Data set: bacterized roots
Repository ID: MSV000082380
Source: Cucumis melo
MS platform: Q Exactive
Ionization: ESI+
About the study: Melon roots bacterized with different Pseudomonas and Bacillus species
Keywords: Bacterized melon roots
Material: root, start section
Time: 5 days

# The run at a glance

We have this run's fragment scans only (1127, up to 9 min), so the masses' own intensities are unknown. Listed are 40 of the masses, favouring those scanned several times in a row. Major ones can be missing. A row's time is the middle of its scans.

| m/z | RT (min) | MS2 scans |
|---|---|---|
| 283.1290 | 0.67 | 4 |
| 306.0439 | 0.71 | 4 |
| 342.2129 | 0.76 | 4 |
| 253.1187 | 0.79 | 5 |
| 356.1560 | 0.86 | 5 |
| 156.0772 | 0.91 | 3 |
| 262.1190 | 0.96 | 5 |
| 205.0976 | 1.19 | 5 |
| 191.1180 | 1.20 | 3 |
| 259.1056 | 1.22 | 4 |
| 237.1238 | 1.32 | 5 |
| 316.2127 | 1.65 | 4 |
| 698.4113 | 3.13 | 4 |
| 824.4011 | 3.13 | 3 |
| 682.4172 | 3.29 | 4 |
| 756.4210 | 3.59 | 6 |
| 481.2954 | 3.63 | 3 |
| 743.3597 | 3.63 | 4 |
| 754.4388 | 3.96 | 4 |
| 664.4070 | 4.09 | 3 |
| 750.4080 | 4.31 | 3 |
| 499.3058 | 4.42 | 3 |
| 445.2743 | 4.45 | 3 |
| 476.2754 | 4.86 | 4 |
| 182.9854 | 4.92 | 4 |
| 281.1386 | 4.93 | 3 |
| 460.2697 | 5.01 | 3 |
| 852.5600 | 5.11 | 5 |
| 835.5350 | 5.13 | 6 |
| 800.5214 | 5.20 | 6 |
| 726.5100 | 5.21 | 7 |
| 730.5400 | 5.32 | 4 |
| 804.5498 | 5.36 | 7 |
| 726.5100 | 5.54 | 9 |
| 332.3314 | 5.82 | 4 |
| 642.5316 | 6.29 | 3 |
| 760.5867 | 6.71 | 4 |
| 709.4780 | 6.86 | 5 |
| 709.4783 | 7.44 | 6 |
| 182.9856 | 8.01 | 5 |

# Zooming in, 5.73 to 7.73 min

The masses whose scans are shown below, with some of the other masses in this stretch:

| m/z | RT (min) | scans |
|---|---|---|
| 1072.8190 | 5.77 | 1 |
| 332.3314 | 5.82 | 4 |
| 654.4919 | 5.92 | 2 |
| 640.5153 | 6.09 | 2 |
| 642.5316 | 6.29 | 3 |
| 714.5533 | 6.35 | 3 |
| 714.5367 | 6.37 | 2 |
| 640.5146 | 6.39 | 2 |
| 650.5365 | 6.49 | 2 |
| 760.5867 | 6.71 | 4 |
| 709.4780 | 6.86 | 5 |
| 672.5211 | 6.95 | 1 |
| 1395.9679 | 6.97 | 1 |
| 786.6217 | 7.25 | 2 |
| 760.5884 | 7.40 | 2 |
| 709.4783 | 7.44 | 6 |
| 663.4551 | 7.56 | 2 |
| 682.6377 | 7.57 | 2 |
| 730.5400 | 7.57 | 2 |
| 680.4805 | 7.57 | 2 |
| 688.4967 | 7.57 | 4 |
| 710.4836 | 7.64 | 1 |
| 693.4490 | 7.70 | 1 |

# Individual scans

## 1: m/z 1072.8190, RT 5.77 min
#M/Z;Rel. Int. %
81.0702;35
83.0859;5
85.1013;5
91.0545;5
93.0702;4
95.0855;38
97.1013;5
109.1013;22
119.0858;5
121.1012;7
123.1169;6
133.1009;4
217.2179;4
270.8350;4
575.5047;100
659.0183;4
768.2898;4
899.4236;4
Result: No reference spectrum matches. No confident formula. Low-mass fragments fit 123.1169 C9H15+, 121.1012 C9H13+, 119.0858 C9H11+, 109.1013 C8H13+, 95.0855 C7H11+, 81.0702 C6H9+.

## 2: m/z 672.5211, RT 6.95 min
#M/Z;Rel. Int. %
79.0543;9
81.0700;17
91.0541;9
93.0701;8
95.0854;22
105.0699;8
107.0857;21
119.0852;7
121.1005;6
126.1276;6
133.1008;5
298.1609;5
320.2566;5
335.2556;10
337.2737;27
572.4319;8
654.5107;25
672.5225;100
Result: Ion formula probably C41H70NO6+.
Fragment ions:
  672.5225 C41H70NO6+ (precursor)
  654.5107 C41H68NO5+ (loss of H2O)
  572.4319 C35H58NO5+ (loss of C6H12O)
  337.2737 C21H37O3+
  133.1008 C10H13+
  126.1276 C8H16N+
  121.1005 C9H13+
  119.0852 C9H11+
  107.0857 C8H11+
  105.0699 C8H9+
  95.0854 C7H11+
  93.0701 C7H9+
  91.0541 C7H7+
  81.0700 C6H9+
  79.0543 C6H7+

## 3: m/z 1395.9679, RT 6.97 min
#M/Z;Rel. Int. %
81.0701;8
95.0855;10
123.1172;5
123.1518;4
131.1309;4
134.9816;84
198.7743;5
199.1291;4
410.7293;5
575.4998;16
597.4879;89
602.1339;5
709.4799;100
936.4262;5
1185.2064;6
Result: The ion is C76H142NaO16P2+. Another ion of the same compound would help confirm this. Some main peaks are unassigned, so the spectrum may be mixed.

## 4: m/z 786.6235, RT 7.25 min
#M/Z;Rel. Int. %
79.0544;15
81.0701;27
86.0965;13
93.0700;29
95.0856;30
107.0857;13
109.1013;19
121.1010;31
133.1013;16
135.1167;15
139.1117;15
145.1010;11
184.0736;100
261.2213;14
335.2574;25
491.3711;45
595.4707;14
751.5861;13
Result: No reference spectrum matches. No confident formula. Precursor loses H2O + NH3 to 751.5861. Low-mass fragments fit 145.1010 C11H13+, 139.1117 C9H15O+, 135.1167 C10H15+, 133.1013 C10H13+, 121.1010 C9H13+, 109.1013 C8H13+, 107.0857 C8H11+, 95.0856 C7H11+, 93.0700 C7H9+, 86.0965 C5H12N+, 81.0701 C6H9+, 79.0544 C6H7+.

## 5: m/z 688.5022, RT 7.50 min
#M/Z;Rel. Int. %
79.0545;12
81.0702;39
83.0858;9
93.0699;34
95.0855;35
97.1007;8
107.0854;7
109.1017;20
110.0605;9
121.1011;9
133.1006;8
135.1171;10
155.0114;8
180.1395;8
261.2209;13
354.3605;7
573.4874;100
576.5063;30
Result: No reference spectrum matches. No confident formula. Low-mass fragments fit 135.1171 C10H15+, 133.1006 C10H13+, 121.1011 C9H13+, 110.0605 C6H8NO+, 109.1017 C8H13+, 107.0854 C8H11+, 97.1007 C7H13+, 95.0855 C7H11+, 93.0699 C7H9+, 83.0858 C6H11+, 81.0702 C6H9+, 79.0545 C6H7+.

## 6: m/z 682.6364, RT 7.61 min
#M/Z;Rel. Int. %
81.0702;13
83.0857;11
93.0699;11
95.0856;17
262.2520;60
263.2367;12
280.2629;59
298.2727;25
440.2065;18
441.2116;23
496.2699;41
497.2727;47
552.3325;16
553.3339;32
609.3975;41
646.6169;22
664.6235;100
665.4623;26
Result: C42H84NO5+; most likely C42H83NO5 as [M+H]+. No structure assigned.
Fragment ions:
  664.6235 C42H82NO4+ (loss of H2O)
  280.2629 C18H34NO+
  263.2367 C18H31O+
  262.2520 C18H32N+
  95.0856 C7H11+
  93.0699 C7H9+
  83.0857 C6H11+
  81.0702 C6H9+

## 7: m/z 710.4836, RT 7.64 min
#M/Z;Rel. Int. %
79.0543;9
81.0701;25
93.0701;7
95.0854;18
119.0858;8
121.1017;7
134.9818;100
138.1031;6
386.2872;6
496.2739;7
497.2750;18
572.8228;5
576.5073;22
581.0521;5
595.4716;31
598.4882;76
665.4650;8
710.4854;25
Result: C38H71NaO8P+; most likely C38H71O8P as [M+Na]+. No structure assigned. What was isolated is the M+1 isotope of that ion.

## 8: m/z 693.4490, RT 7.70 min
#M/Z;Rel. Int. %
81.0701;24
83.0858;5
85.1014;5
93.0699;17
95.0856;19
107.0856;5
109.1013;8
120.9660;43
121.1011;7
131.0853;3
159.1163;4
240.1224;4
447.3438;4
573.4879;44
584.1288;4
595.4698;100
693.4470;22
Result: C37H67NaO8P+; most likely C37H67O8P as [M+Na]+. No structure assigned.
Fragment ions:
  693.4470 C37H67NaO8P+ (precursor)
  595.4698 C37H64NaO4+ (loss of H3PO4)
  573.4879 C35H66NaO4+ (loss of C2HO4P)
  121.1011 C9H13+
  109.1013 C8H13+
  107.0856 C8H11+
  95.0856 C7H11+
  93.0699 C7H9+
  85.1014 C6H13+
  83.0858 C6H11+
  81.0701 C6H9+

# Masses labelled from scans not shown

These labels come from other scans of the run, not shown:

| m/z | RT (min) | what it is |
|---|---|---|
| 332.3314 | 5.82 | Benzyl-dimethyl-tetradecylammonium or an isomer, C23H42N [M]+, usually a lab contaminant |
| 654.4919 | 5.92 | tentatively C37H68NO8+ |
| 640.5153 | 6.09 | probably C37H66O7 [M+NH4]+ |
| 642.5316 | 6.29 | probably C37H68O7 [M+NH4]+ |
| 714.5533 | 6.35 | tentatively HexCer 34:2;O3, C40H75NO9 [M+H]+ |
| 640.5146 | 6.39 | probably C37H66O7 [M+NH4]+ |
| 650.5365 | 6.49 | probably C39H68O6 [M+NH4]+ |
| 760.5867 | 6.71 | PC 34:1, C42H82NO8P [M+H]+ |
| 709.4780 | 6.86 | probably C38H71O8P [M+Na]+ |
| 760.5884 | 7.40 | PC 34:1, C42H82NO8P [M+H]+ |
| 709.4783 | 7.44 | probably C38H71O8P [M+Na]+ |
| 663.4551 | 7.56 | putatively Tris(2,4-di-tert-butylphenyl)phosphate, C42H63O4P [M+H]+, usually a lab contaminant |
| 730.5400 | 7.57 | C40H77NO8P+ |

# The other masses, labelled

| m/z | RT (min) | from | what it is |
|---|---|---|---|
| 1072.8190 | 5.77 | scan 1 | unknown |
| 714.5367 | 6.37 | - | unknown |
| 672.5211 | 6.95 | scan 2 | tentatively C41H70NO6+ |
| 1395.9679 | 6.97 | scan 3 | probably C76H142NaO16P2+ (the spectrum may be mixed) |
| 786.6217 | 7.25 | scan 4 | unknown |
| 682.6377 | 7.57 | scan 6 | probably C42H83NO5 [M+H]+ |
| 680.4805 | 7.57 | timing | probably [M+NH4]+ of the molecule that gives 663.4551 (putatively Tris(2,4-di-tert-butylphenyl)phosphate), usually a lab contaminant |
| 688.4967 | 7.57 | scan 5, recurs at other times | unknown (perhaps background, or a peak's tail) |
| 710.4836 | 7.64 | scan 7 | perhaps an isotope peak of C38H71NaO8P+ |
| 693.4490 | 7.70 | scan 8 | probably C37H67O8P [M+Na]+ |

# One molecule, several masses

- At 7.56 min, 2 masses probably come from one molecule, putatively Tris(2,4-di-tert-butylphenyl)phosphate (C42H63O4P), usually a lab contaminant: 663.4551 [M+H]+ and 680.4805 [M+NH4]+.